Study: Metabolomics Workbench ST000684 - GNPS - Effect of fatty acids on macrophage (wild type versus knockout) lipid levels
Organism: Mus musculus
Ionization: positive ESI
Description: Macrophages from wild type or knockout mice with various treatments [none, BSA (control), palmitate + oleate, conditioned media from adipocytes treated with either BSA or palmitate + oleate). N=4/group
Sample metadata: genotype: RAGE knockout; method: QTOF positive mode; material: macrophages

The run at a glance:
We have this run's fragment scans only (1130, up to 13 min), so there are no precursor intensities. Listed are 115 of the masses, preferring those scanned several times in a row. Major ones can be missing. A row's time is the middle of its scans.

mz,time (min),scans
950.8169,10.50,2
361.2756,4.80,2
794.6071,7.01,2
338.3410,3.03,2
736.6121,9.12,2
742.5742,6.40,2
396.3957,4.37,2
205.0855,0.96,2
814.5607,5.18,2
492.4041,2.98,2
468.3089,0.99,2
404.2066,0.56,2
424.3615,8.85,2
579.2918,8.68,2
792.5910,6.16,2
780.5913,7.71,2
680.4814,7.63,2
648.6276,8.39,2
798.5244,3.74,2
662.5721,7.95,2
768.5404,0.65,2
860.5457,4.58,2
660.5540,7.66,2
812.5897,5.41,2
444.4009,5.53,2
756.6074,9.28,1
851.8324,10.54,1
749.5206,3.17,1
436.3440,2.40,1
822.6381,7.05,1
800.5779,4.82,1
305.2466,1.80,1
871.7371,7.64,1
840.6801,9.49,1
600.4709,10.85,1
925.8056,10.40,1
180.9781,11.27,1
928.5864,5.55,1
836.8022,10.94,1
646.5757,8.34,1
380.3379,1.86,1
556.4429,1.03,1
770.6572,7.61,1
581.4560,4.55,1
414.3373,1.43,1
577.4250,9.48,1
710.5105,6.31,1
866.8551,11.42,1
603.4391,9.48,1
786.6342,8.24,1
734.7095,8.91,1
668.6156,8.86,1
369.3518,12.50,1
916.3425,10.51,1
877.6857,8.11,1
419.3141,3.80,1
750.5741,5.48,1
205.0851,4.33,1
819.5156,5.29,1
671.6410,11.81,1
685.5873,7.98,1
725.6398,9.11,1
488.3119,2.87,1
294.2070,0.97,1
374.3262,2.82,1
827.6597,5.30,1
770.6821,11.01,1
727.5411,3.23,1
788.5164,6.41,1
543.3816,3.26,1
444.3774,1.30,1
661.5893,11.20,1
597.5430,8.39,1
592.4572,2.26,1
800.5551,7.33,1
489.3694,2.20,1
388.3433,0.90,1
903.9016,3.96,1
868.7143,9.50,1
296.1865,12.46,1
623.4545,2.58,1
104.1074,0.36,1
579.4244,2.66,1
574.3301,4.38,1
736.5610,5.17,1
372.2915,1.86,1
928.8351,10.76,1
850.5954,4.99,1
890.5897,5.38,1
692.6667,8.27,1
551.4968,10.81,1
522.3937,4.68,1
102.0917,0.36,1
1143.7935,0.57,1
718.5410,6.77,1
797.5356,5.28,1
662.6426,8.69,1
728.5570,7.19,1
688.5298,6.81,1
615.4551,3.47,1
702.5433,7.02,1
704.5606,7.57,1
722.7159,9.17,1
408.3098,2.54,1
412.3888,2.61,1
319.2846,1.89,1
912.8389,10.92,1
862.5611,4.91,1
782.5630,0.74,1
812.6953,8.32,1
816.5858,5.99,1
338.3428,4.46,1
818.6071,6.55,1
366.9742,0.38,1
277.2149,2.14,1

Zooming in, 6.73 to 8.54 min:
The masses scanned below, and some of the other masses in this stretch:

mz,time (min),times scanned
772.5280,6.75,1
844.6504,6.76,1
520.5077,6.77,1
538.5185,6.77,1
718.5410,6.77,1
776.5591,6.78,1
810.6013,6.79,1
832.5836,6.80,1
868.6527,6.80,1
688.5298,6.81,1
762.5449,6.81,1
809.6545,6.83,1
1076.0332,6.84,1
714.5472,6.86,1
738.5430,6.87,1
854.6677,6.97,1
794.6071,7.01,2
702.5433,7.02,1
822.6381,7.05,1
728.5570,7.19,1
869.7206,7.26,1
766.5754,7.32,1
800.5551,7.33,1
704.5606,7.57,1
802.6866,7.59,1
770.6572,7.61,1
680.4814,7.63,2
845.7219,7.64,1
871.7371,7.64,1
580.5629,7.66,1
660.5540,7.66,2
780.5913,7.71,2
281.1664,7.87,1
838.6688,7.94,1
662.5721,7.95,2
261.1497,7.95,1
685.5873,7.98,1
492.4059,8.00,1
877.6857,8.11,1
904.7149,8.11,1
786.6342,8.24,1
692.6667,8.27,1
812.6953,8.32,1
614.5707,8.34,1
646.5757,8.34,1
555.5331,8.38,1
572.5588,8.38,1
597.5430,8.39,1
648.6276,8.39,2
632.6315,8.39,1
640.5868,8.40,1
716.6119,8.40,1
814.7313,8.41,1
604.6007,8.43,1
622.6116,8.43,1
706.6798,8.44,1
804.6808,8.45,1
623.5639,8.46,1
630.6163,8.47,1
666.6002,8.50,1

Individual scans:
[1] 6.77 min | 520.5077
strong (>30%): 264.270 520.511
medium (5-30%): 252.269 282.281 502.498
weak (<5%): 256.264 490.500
The ion is C34H66NO2+. Class: Sphingolipids.
Peak formulas, by exact mass:
  252.269 C17H34N+
  264.270 C18H34N+
  282.281 C18H36NO+
  502.498 C34H64NO+ (loss of H2O)
  520.511 C34H66NO2+ precursor

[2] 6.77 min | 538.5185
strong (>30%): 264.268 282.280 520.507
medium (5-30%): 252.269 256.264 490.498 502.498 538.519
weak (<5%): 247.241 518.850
Fragments are those of a ceramide. Mass fits Cer 18:1;O2/16:0, C34H67NO3, as [M+H]+.
Peak formulas, by exact mass:
  252.269 C17H34N+
  256.264 C16H34NO+
  264.268 C18H34N+
  282.280 C18H36NO+
  490.498 C33H64NO+ (loss of CH4O2)
  502.498 C34H64NO+ (loss of 2 H2O)
  520.507 C34H66NO2+ (loss of H2O)
  538.519 C34H68NO3+ precursor

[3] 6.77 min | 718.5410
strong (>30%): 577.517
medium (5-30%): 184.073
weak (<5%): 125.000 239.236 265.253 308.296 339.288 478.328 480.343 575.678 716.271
The ion is C39H77NO8P+. Class: Glycerophospholipids.
Peak formulas, by exact mass:
  184.073 C5H15NO4P+
  577.517 C37H69O4+

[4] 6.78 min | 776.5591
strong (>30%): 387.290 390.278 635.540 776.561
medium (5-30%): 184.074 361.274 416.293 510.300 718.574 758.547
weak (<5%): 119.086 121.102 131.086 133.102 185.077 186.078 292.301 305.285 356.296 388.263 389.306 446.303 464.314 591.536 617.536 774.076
The ion is C45H79NO7P+. Class: Glycerophospholipids.
Peak formulas, by exact mass:
  184.074 C5H15NO4P+
  292.301 C20H38N+
  361.274 C23H37O3+
  387.290 C25H39O3+
  510.300 C27H45NO6P+
  635.540 C43H71O3+
  758.547 C45H77NO6P+ (loss of H2O)
  776.561 C45H79NO7P+ precursor

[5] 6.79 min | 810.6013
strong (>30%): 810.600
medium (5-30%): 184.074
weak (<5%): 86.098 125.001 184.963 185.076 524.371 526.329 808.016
Level 3: PC 38:4 | C46H84NO8P | [M+H]+.
Peak formulas, by exact mass:
  125.001 C2H6O4P+
  184.074 C5H15NO4P+
  524.371 C26H55NO7P+
  810.600 C46H85NO8P+ precursor

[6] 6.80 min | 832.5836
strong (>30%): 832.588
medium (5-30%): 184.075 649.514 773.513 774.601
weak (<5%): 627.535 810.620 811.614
Comes out with scan 5, and the two masses fit one molecule, C46H84NO8P, as [M+H]+ there and [M+Na]+ here. So this ion is probably C46H84NNaO8P+.
Peak formulas, by exact mass:
  773.513 C43H75NaO8P+ (loss of C3H9N)
  832.588 C46H84NNaO8P+ precursor

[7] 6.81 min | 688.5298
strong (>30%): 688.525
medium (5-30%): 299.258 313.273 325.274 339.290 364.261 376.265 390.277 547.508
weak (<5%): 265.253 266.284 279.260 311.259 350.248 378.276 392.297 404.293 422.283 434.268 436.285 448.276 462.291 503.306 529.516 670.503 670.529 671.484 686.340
C38H75NO7P+; most likely C38H74NO7P as [M+H]+. No structure assigned. Class: Glycerophospholipids.
Peak formulas, by exact mass:
  266.284 C18H36N+
  299.258 C18H35O3+
  311.259 C19H35O3+
  313.273 C19H37O3+
  325.274 C20H37O3+
  339.290 C21H39O3+
  376.265 C26H34NO+
  378.276 C19H41NO4P+
  390.277 C20H41NO4P+
  404.293 C21H43NO4P+
  434.268 C21H41NO6P+
  436.285 C21H43NO6P+
  547.508 C36H67O3+
  688.525 C38H75NO7P+ precursor

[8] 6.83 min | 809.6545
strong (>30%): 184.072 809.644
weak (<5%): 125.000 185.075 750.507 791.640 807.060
C47H90N2O6P+; most likely C47H89N2O6P as [M+H]+. No structure assigned.
Peak formulas, by exact mass:
  184.072 C5H15NO4P+
  791.640 C47H88N2O5P+ (loss of H2O)
  809.644 C47H90N2O6P+ precursor

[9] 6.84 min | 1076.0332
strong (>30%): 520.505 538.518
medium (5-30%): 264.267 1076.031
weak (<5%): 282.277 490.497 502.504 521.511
Elutes with scan 2, and the two masses fit one molecule, C34H67NO3, as [M+H]+ there and [2M+H]+ here. The ion is then C68H135N2O6+.

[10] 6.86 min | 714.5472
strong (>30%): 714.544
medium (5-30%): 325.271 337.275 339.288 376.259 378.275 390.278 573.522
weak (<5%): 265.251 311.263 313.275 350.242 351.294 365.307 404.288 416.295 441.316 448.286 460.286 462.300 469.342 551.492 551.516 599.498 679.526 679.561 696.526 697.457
Ion formula probably C40H77NO7P+. This scan alone may not settle the call.
Peak formulas, by exact mass:
  337.275 C21H37O3+
  339.288 C21H39O3+
  365.307 C23H41O3+
  376.259 C19H39NO4P+
  378.275 C19H41NO4P+
  416.295 C22H43NO4P+
  462.300 C23H45NO6P+
  573.522 C38H69O3+
  714.544 C40H77NO7P+ precursor

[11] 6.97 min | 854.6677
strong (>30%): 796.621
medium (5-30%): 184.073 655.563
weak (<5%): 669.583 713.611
Ion formula probably C47H94NNaO8P+. Another ion of the same compound would help confirm this.

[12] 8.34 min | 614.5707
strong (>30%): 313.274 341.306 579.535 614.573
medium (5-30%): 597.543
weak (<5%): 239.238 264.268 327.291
The fragments point to diacylglycerol: DG 16:0_18:0, C37H72O5, [M+NH4]+.
Peak formulas, by exact mass:
  313.274 C19H37O3+
  341.306 C21H41O3+
  579.535 C37H71O4+ (loss of H2O + NH3)
  597.543 C37H73O5+ (loss of NH3)
  614.573 C37H76NO5+ precursor

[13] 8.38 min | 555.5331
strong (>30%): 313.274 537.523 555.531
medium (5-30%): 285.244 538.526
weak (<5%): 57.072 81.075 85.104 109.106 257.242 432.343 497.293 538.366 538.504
The ion is C35H71O4+.
Peak formulas, by exact mass:
  285.244 C17H33O3+
  313.274 C19H37O3+
  537.523 C35H69O3+ (loss of H2O)
  555.531 C35H71O4+ precursor

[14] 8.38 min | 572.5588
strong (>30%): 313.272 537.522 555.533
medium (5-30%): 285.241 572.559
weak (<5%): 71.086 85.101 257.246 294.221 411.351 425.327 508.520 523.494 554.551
The ion is C35H74NO4+. Class: Glycerolipids.
Peak formulas, by exact mass:
  285.241 C17H33O3+
  313.272 C19H37O3+
  537.522 C35H69O3+ (loss of H2O + NH3)
  555.533 C35H71O4+ (loss of NH3)
  572.559 C35H74NO4+ precursor

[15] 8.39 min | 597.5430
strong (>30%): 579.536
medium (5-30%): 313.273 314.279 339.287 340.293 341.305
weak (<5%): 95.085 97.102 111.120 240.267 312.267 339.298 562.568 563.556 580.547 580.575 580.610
Elutes with scan 12, and the two masses fit one molecule, C37H72O5, as [M+NH4]+ there and [M+H]+ here. The ion is then C37H73O5+.
Peak formulas, by exact mass:
  313.273 C19H37O3+
  339.287 C21H39O3+
  341.305 C21H41O3+
  579.536 C37H71O4+ (loss of H2O)

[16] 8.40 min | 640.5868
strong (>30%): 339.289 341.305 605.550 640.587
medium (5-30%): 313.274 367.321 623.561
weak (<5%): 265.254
diacylglycerol; DG 18:0_18:1; C39H74O5; [M+NH4]+. Double-bond positions are not determined.
Peak formulas, by exact mass:
  313.274 C19H37O3+
  339.289 C21H39O3+
  341.305 C21H41O3+
  367.321 C23H43O3+
  605.550 C39H73O4+ (loss of H2O + NH3)
  623.561 C39H75O5+ (loss of NH3)
  640.587 C39H78NO5+ precursor

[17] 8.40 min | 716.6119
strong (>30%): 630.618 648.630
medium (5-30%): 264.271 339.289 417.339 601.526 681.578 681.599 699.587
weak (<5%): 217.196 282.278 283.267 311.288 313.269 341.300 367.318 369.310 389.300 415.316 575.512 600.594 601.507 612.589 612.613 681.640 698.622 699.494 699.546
The ion is C45H82NO5+. Class: Glycerolipids.
Peak formulas, by exact mass:
  264.271 C18H34N+
  282.278 C18H36NO+
  339.289 C21H39O3+
  417.339 C27H45O3+
  612.613 C42H78NO+
  630.618 C42H80NO2+ (loss of C3H2O3)
  681.578 C45H77O4+ (loss of H2O + NH3)
  699.587 C45H79O5+ (loss of NH3)

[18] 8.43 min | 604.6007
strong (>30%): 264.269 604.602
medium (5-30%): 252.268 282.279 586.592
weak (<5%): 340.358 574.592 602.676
The ion is C40H78NO2+. Class: Sphingolipids.
Peak formulas, by exact mass:
  252.268 C17H34N+
  264.269 C18H34N+
  282.279 C18H36NO+
  340.358 C22H46NO+
  574.592 C39H76NO+ (loss of CH2O)
  586.592 C40H76NO+ (loss of H2O)
  604.602 C40H78NO2+ precursor

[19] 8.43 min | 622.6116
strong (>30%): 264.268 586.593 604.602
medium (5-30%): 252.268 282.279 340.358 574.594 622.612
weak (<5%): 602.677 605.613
ceramide; Cer 18:1;O2/22:0; C40H79NO3; [M+H]+. Double-bond positions are not determined.
Peak formulas, by exact mass:
  252.268 C17H34N+
  264.268 C18H34N+
  282.279 C18H36NO+
  340.358 C22H46NO+
  574.594 C39H76NO+ (loss of CH4O2)
  586.593 C40H76NO+ (loss of 2 H2O)
  604.602 C40H78NO2+ (loss of H2O)
  622.612 C40H80NO3+ precursor

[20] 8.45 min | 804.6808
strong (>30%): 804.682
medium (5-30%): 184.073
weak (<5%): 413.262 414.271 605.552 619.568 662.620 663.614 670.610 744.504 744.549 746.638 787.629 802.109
ether phosphatidylcholine; PC O-38:0; C46H94NO7P; [M+H]+. Sum composition; the individual chains are not resolved.
Peak formulas, by exact mass:
  184.073 C5H15NO4P+
  662.620 C39H85NO4P+
  746.638 C43H89NO6P+ (loss of C3H6O)
  804.682 C46H95NO7P+ precursor

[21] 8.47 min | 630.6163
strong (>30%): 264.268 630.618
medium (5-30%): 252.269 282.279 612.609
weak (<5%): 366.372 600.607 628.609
The ion is C42H80NO2+. Class: Sphingolipids.
Peak formulas, by exact mass:
  252.269 C17H34N+
  264.268 C18H34N+
  282.279 C18H36NO+
  600.607 C41H78NO+ (loss of CH2O)
  612.609 C42H78NO+ (loss of H2O)
  630.618 C42H80NO2+ precursor

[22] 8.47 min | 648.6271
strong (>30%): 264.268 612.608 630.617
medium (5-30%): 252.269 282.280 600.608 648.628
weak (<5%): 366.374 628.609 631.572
Level 3: Cer 18:1;O2/24:1 | C42H81NO3 | [M+H]+. Double-bond positions are not determined.
Peak formulas, by exact mass:
  252.269 C17H34N+
  264.268 C18H34N+
  282.280 C18H36NO+
  600.608 C41H78NO+ (loss of CH4O2)
  612.608 C42H78NO+ (loss of 2 H2O)
  630.617 C42H80NO2+ (loss of H2O)
  648.628 C42H82NO3+ precursor

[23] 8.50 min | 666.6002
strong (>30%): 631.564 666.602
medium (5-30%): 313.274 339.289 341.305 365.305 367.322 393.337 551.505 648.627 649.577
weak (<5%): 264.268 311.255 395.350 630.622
C41H80NO5+; most likely C41H76O5 as [M+NH4]+. No structure assigned.
Peak formulas, by exact mass:
  313.274 C19H37O3+
  339.289 C21H39O3+
  341.305 C21H41O3+
  365.305 C23H41O3+
  367.322 C23H43O3+
  393.337 C25H45O3+
  551.505 C35H67O4+
  631.564 C41H75O4+ (loss of H2O + NH3)
  649.577 C41H77O5+ (loss of NH3)
  666.602 C41H80NO5+ precursor

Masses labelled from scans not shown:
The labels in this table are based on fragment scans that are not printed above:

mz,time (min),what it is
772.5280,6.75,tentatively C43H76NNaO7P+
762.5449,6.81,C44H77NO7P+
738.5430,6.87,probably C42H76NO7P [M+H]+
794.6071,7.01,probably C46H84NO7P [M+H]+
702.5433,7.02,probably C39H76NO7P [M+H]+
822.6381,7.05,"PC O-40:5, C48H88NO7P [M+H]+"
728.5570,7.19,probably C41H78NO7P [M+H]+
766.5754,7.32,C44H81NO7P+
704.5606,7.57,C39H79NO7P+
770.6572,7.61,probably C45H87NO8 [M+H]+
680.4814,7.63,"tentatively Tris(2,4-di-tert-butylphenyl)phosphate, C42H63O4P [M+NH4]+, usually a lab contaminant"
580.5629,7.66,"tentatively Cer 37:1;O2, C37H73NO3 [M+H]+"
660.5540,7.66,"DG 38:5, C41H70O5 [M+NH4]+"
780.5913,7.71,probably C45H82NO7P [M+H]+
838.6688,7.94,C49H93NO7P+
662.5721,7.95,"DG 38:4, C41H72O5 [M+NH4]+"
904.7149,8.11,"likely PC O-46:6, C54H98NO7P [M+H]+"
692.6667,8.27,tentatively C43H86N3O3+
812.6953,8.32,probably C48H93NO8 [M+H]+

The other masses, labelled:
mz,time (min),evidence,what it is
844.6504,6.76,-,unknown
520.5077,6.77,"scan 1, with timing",probably [M+H-H2O]+ of the molecule that gives 538.5185 (Cer 18:1;O2/16:0)
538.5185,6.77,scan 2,"Cer 18:1;O2/16:0, C34H67NO3 [M+H]+"
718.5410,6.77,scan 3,C39H77NO8P+
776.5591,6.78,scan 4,C45H79NO7P+
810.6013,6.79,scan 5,"PC 38:4, C46H84NO8P [M+H]+"
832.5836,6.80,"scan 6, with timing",probably [M+Na]+ of the molecule that gives 810.6013 (PC 38:4)
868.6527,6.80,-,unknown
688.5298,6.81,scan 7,probably C38H74NO7P [M+H]+
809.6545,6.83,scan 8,probably C47H89N2O6P [M+H]+
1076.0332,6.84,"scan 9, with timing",probably [2M+H]+ of the molecule that gives 538.5185 (Cer 18:1;O2/16:0)
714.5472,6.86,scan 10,tentatively C40H77NO7P+
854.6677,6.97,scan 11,tentatively C47H94NNaO8P+
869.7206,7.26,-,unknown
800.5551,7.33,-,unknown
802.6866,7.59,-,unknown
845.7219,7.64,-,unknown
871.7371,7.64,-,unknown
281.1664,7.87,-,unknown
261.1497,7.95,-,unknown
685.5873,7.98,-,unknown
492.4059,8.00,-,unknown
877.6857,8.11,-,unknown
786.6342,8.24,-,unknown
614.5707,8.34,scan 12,"DG 16:0_18:0, C37H72O5 [M+NH4]+"
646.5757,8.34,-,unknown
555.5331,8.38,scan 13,C35H71O4+
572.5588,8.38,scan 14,C35H74NO4+
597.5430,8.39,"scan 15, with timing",probably [M+H]+ of the molecule that gives 614.5707 (DG 16:0_18:0)
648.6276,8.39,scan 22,"Cer 18:1;O2/24:1, C42H81NO3 [M+H]+"
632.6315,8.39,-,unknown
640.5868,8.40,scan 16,"DG 18:0_18:1, C39H74O5 [M+NH4]+"
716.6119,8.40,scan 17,C45H82NO5+
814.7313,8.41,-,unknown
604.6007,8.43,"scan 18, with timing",probably [M+H-H2O]+ of the molecule that gives 622.6116 (Cer 18:1;O2/22:0)
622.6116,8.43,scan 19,"Cer 18:1;O2/22:0, C40H79NO3 [M+H]+"
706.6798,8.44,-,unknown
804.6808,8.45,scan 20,"PC O-38:0, C46H94NO7P [M+H]+"
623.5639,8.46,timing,probably [M+H]+ of the molecule that gives 640.5868 (DG 18:0_18:1)
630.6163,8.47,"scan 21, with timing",probably [M+H-H2O]+ of the molecule that gives 648.6276 (Cer 18:1;O2/24:1)
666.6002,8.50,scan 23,probably C41H76O5 [M+NH4]+

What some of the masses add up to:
- At 6.77 min, 3 masses probably come from one molecule, Cer 18:1;O2/16:0 (C34H67NO3): 538.5185 [M+H]+, 520.5077 [M+H-H2O]+ and 1076.0332 [2M+H]+.
- At 6.79 min, 2 masses probably come from one molecule, PC 38:4 (C46H84NO8P): 810.6013 [M+H]+ and 832.5836 [M+Na]+.
- At 8.34 min, 2 masses probably come from one molecule, DG 16:0_18:0 (C37H72O5): 614.5707 [M+NH4]+ and 597.5430 [M+H]+.
- At 8.39 min, 2 masses probably come from one molecule, Cer 18:1;O2/24:1 (C42H81NO3): 648.6276 [M+H]+ and 630.6163 [M+H-H2O]+.
- At 8.40 min, 2 masses probably come from one molecule, DG 18:0_18:1 (C39H74O5): 640.5868 [M+NH4]+ and 623.5639 [M+H]+.
- At 8.43 min, 2 masses probably come from one molecule, Cer 18:1;O2/22:0 (C40H79NO3): 622.6116 [M+H]+ and 604.6007 [M+H-H2O]+.